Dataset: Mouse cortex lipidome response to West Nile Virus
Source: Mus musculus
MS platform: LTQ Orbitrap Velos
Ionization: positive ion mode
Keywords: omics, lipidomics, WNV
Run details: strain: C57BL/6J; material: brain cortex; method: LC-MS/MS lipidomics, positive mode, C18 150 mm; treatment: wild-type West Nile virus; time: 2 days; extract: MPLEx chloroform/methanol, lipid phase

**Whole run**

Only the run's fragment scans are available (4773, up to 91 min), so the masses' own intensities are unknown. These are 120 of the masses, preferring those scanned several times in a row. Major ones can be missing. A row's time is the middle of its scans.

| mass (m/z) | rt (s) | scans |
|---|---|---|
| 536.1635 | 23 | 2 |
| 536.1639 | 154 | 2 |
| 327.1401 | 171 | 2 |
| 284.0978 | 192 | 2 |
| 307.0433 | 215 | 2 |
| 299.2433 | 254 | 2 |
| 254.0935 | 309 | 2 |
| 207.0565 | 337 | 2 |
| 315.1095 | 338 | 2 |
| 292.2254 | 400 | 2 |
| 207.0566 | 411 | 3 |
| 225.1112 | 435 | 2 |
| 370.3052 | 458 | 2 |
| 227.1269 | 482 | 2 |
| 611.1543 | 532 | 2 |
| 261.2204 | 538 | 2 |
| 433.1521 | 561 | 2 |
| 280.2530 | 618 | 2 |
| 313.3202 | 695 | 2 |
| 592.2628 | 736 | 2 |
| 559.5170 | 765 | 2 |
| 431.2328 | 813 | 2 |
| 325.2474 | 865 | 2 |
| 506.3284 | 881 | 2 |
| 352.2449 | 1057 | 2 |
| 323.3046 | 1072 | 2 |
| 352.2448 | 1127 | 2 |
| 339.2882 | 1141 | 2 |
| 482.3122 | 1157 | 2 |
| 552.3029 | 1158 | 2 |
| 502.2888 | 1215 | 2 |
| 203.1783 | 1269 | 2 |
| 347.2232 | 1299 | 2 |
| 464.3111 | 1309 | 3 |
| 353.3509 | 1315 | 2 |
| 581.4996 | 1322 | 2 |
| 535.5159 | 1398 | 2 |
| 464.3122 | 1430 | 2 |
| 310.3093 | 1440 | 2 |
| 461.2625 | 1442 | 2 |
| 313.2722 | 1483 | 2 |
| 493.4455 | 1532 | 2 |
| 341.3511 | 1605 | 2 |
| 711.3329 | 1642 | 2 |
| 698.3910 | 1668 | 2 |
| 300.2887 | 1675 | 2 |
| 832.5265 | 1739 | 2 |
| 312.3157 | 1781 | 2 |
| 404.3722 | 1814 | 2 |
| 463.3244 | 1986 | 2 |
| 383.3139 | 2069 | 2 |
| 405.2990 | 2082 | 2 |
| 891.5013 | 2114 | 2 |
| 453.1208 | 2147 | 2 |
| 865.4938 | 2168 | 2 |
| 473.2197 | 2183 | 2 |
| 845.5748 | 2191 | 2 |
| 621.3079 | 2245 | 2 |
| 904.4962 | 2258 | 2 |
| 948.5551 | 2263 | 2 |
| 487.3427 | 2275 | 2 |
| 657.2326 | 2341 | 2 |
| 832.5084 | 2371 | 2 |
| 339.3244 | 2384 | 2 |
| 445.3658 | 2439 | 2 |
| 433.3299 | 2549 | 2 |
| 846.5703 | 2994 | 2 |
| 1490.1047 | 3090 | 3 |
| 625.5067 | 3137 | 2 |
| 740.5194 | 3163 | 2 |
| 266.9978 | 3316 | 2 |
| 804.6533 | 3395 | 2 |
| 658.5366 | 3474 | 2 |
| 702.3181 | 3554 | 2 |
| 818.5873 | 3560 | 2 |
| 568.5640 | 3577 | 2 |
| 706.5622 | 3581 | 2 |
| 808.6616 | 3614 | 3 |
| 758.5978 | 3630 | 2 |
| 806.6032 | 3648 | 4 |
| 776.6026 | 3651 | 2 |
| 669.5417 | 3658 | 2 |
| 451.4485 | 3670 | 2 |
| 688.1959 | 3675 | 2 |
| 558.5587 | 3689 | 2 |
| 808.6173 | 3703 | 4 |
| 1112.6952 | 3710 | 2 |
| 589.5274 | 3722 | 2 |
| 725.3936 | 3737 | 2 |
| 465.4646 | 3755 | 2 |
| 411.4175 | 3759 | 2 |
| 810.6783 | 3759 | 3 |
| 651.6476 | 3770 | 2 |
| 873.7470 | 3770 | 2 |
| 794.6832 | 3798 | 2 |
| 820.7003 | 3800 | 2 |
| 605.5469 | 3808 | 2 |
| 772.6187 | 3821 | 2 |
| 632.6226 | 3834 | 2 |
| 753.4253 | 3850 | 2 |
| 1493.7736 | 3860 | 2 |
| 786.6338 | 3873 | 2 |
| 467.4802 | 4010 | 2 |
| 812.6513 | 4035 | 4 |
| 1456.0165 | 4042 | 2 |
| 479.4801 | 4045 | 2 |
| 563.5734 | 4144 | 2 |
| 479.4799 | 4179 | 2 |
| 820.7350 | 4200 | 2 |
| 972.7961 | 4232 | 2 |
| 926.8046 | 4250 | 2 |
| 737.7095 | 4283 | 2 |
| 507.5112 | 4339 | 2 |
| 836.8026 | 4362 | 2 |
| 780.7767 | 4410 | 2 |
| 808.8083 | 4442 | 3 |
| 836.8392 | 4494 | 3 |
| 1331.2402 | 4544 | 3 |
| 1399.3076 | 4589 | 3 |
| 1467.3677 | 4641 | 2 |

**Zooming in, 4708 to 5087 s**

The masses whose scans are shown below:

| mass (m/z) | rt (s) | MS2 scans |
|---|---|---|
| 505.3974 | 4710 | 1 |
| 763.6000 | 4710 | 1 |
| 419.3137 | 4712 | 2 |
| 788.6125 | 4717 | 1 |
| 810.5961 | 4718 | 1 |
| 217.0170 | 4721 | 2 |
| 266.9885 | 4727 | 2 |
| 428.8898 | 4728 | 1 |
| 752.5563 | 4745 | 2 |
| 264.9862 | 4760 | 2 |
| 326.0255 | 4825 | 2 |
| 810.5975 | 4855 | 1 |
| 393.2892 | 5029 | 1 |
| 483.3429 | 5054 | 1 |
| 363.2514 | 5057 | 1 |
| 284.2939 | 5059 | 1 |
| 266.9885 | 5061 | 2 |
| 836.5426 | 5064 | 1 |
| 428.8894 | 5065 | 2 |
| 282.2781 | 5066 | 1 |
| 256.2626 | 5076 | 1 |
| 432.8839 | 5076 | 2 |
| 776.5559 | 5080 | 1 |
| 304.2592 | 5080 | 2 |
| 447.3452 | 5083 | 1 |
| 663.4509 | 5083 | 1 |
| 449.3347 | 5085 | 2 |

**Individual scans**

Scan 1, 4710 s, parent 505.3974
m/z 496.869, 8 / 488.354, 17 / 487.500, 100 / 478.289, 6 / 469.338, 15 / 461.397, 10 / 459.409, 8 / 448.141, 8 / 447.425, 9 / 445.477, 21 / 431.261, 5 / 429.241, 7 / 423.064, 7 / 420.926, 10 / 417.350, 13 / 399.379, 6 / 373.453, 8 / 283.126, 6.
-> Tentative composition C30H53N2O4+. A better scan would help confirm this. Much of the strong signal is not assigned to this ion.

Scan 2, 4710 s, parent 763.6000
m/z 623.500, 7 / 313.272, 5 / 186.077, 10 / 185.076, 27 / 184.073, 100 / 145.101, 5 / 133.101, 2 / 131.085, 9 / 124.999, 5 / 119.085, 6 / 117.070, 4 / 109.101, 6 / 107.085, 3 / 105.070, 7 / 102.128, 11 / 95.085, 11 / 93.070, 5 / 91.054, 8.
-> Fragments with one fitting formula: 145.101 C11H13+, 131.085 C10H11+, 119.085 C9H11+, 109.101 C8H13+, 105.070 C8H9+, 102.128 C6H16N+, 95.085 C7H11+, 91.054 C7H7+.

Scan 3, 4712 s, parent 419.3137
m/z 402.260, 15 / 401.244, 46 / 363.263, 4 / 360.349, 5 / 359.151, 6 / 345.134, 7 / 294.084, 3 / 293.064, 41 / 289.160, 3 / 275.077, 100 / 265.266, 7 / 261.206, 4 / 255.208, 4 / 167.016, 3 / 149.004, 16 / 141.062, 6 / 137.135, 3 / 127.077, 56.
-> Tentative composition C26H43O4+. A better scan would help confirm this. Much of the strong signal is not assigned to this ion.

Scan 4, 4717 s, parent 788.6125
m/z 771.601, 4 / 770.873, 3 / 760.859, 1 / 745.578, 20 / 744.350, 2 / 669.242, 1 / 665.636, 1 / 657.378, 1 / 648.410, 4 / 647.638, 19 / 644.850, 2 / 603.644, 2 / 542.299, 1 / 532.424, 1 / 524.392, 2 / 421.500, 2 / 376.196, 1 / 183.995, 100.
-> Tentative composition C44H87NO8P+.

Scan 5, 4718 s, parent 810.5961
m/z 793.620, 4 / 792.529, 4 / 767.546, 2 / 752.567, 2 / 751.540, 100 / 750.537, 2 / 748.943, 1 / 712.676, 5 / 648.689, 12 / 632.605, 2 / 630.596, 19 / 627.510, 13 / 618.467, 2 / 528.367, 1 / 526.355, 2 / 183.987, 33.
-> Tentative composition C46H85NO8P+. A better scan would help confirm this. Much of the strong signal is not assigned to this ion.

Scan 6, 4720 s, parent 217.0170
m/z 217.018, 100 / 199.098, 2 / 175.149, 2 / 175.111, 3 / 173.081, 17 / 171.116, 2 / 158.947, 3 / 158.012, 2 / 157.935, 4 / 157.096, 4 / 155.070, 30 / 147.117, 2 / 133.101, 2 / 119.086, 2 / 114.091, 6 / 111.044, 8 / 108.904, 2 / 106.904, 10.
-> Fragments with one fitting formula: 111.044 C6H7O2+.

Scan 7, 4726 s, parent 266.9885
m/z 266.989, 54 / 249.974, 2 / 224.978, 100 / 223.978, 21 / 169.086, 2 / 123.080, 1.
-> Likely inorganic or metal-containing ion. (p = 0.80)

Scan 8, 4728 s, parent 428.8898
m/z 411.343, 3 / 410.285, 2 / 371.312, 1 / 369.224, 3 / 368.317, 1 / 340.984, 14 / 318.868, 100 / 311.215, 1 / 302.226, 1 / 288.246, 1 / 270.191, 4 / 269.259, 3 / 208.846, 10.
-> Ion formula C9H16Cl6O4P+; adduct and structure open. A better scan would help confirm this. Much of the strong signal is not assigned to this ion.

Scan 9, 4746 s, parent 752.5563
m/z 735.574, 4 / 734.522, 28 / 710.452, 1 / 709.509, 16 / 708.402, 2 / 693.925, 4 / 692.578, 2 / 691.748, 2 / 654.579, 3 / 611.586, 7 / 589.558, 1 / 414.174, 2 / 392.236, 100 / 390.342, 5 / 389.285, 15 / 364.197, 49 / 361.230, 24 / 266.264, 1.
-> Tentative composition C43H79NO7P+.

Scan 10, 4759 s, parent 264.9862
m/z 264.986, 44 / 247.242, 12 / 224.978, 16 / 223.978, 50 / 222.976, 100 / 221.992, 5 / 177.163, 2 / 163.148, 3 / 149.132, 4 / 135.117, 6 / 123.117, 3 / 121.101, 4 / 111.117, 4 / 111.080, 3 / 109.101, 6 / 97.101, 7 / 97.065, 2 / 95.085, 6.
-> Neutral losses: C2H2O to 222.976.

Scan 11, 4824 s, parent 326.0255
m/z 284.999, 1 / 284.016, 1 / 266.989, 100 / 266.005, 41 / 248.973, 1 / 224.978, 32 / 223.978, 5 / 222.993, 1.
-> Neutral losses: C2H4O2 to 266.005. Ranked ion formulas (unconfirmed): C12H12N3O4S2+, score 0.57. The first would be C12H11N3O4S2 as [M+H]+. If C12H12N3O4S2+: assigned product ions: 266.989 C10H7N2O3S2+, 266.005 C10H8N3O2S2+, 224.978 C8H5N2O2S2+.

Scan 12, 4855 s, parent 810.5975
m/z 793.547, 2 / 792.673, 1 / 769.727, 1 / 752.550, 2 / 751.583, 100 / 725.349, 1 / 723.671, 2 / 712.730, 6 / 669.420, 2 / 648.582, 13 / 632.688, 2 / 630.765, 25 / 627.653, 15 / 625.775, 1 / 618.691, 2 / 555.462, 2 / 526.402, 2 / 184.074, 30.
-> [M+H]+ of PC 38:4, C46H84NO8P. (p = 0.92).
Fragment ions:
m/z 751.583 C44H82NO6P+•
m/z 184.074 C5H15NO4P+

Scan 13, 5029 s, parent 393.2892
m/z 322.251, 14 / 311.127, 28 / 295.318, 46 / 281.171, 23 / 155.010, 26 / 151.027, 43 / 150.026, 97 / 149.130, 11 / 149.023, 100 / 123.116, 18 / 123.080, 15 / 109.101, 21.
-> Fragments with one fitting formula: 123.116 C9H15+, 109.101 C8H13+.

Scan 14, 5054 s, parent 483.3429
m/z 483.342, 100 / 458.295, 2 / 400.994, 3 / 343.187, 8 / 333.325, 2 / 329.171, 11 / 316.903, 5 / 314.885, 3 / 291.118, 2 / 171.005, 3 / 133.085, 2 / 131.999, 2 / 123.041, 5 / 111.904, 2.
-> Tentative composition C29H48NaO4+. Another ion of the same compound would help confirm this. (p = 0.64).
Fragment ions:
m/z 483.342 C29H48NaO4+ (precursor)
m/z 343.187 C19H28NaO4+
m/z 329.171 C18H26NaO4+
m/z 123.041 C5H8NaO2+

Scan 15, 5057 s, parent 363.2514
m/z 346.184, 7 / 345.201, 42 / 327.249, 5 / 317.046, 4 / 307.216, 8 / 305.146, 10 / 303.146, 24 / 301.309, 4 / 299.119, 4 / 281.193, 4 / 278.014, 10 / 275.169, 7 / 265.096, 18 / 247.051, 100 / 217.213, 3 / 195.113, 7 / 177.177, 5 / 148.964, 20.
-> Tentative composition C22H35O4+. A better scan would help confirm this. Much of the strong signal is not assigned to this ion.

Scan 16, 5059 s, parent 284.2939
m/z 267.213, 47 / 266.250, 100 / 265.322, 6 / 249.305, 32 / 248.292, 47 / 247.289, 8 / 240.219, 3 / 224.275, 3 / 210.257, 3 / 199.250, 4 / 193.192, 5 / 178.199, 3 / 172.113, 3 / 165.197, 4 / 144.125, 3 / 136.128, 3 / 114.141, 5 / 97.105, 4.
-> Tentative composition C18H38NO+.

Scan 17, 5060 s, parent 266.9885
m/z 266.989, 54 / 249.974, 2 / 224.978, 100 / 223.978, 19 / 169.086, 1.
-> Likely inorganic or metal-containing ion. (p = 0.80)

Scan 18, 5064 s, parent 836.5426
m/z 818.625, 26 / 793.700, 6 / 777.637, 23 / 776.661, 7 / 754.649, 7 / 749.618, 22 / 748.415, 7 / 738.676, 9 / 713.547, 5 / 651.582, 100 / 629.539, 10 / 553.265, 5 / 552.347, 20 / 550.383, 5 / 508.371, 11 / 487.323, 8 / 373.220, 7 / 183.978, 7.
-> Tentatively the lipid PS 40:6 (C46H78NO10P, [M+H]+). A better scan would help confirm this. (p = 0.70).
Fragment ions:
m/z 373.220 C19H33O7+

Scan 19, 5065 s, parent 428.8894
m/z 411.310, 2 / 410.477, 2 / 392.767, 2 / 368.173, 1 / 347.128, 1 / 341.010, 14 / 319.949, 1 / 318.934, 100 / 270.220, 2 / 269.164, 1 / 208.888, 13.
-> Ion formula C9H16Cl6O4P+; adduct and structure open. A better scan would help confirm this. Much of the strong signal is not assigned to this ion.

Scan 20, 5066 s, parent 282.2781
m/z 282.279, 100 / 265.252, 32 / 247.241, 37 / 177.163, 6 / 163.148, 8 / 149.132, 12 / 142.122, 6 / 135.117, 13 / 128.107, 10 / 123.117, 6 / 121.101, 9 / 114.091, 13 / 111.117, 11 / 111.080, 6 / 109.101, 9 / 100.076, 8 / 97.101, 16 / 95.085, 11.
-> Tentatively the lipid FA 18:1 amide (C18H35NO, [M+H]+). (p = 0.51).
Fragment ions:
m/z 282.279 C18H36NO+ (precursor)
m/z 265.252 C18H33O+ loss of NH3
m/z 247.241 C18H31+ loss of H2O + NH3
m/z 149.132 C11H17+
m/z 142.122 C8H16NO+
m/z 135.117 C10H15+
m/z 128.107 C7H14NO+
m/z 123.117 C9H15+
m/z 121.101 C9H13+
m/z 114.091 C6H12NO+
m/z 111.117 C8H15+
m/z 111.080 C7H11O+
m/z 109.101 C8H13+
m/z 100.076 C5H10NO+
m/z 97.101 C7H13+
m/z 95.085 C7H11+

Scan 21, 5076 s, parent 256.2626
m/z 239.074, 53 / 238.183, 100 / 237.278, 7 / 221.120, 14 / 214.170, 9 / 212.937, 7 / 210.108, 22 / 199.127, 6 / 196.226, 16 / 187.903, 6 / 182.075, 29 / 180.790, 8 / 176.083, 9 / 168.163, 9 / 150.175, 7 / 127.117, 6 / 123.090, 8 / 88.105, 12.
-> Tentative composition C16H34NO+.

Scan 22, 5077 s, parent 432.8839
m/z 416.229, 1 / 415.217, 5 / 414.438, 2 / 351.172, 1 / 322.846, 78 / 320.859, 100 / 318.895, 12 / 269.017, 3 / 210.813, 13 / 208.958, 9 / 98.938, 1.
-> Likely inorganic or metal-containing ion. A better scan would help confirm this. (p = 0.72)

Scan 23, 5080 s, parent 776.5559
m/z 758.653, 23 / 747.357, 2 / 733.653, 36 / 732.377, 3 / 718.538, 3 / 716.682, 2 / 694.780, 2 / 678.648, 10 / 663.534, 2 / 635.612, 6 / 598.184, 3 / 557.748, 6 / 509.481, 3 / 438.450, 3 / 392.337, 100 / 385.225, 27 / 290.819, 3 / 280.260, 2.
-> Tentative composition C45H79NO7P+.

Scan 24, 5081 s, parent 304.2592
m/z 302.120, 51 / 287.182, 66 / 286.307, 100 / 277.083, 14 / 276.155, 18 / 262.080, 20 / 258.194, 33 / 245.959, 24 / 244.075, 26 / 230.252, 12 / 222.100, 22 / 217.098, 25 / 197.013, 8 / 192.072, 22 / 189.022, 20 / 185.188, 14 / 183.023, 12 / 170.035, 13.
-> Tentative composition C18H35NNaO+. Another ion of the same compound would help confirm this. Much of the strong signal is not assigned to this ion.

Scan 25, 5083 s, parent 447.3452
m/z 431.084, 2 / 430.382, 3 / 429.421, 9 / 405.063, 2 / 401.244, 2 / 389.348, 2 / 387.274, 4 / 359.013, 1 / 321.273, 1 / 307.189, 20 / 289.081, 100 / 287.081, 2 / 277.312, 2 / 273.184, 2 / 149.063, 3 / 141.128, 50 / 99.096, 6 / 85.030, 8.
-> Tentative composition C28H47O4+.

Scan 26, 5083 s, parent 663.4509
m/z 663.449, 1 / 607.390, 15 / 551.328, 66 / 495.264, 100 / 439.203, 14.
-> Likely Tris(2,4-di-tert-butylphenyl)phosphate, CC(C)(C)c1ccc(OP(=O)(Oc2ccc(C(C)(C)C)cc2C(C)(C)C)Oc2ccc(C(C)(C)C)cc2C(C)(C)C)c(C(C)(C)C)c1 (C42H63O4P, [M+H]+). (p = 0.80). Likely class: Organic phosphoric acids and derivatives.
Ranked candidates for C42H63O4P [M+H]+:
0.80 Tris(2,4-di-tert-butylphenyl)phosphate, CC(C)(C)c1ccc(OP(=O)(Oc2ccc(C(C)(C)C)cc2C(C)(C)C)Oc2ccc(C(C)(C)C)cc2C(C)(C)C)c(C(C)(C)C)c1
0.04 tris(3,5-ditert-butylphenyl) phosphate, CC(C)(C)c1cc(OP(=O)(Oc2cc(C(C)(C)C)cc(C(C)(C)C)c2)Oc2cc(C(C)(C)C)cc(C(C)(C)C)c2)cc(C(C)(C)C)c1
0.16 other
Fragment ions:
m/z 663.449 C42H64O4P+ (precursor)
m/z 607.390 C38H56O4P+ loss of C4H8
m/z 551.328 C34H48O4P+
m/z 495.264 C30H40O4P+
m/z 439.203 C26H32O4P+

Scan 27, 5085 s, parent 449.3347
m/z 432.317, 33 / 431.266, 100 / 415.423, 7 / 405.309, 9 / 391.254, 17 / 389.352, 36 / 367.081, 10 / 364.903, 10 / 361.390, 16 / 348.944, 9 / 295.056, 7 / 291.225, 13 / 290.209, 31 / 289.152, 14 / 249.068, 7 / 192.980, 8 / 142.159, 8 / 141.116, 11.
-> Tentative composition C26H45N2O4+. A better scan would help confirm this.

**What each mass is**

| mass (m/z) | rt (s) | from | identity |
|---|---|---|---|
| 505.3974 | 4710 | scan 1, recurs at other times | tentatively C30H53N2O4+ (the spectrum may be mixed) (perhaps background, or a peak's tail) |
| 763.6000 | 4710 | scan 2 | unknown |
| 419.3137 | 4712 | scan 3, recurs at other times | tentatively C26H43O4+ (the spectrum may be mixed) (perhaps background, or a peak's tail) |
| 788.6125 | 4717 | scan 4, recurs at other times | tentatively C44H87NO8P+ (perhaps background, or a peak's tail) |
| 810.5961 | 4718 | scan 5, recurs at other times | tentatively C46H85NO8P+ (the spectrum may be mixed) (perhaps background, or a peak's tail) |
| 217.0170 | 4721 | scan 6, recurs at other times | unknown (perhaps background, or a peak's tail) |
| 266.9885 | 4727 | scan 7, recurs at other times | probably an inorganic or metal-containing ion (perhaps background, or a peak's tail) |
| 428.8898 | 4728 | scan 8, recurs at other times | probably C9H16Cl6O4P+ (the spectrum may be mixed) (perhaps background, or a peak's tail) |
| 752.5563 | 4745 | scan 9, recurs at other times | tentatively C43H79NO7P+ (perhaps background, or a peak's tail) |
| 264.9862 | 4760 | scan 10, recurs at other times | unknown (perhaps background, or a peak's tail) |
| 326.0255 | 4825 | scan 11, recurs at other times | unknown (perhaps background, or a peak's tail) |
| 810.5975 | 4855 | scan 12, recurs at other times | PC 38:4, C46H84NO8P [M+H]+ (perhaps background, or a peak's tail) |
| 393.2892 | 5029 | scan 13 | unknown |
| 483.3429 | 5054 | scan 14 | tentatively C29H48NaO4+ |
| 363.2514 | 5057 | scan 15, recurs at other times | tentatively C22H35O4+ (the spectrum may be mixed) (perhaps background, or a peak's tail) |
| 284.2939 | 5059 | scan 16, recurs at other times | tentatively C18H38NO+ (perhaps background, or a peak's tail) |
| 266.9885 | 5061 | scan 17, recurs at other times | probably an inorganic or metal-containing ion (perhaps background, or a peak's tail) |
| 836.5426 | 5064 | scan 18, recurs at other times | tentatively PS 40:6, C46H78NO10P [M+H]+ (perhaps background, or a peak's tail) |
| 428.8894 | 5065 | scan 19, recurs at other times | probably C9H16Cl6O4P+ (the spectrum may be mixed) (perhaps background, or a peak's tail) |
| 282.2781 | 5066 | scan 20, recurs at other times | tentatively FA 18:1 amide, C18H35NO [M+H]+, usually a lab contaminant (perhaps background, or a peak's tail) |
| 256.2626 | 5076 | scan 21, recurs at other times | tentatively C16H34NO+ (perhaps background, or a peak's tail) |
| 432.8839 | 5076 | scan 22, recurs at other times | probably an inorganic or metal-containing ion (perhaps background, or a peak's tail) |
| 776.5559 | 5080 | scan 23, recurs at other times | tentatively C45H79NO7P+ (perhaps background, or a peak's tail) |
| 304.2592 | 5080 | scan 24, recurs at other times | tentatively C18H35NNaO+ (the spectrum may be mixed) (perhaps background, or a peak's tail) |
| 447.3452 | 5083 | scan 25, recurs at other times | tentatively C28H47O4+ (perhaps background, or a peak's tail) |
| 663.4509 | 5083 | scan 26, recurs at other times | likely Tris(2,4-di-tert-butylphenyl)phosphate, C42H63O4P [M+H]+, usually a lab contaminant (perhaps background, or a peak's tail) |
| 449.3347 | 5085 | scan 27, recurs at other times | tentatively C26H45N2O4+ (perhaps background, or a peak's tail) |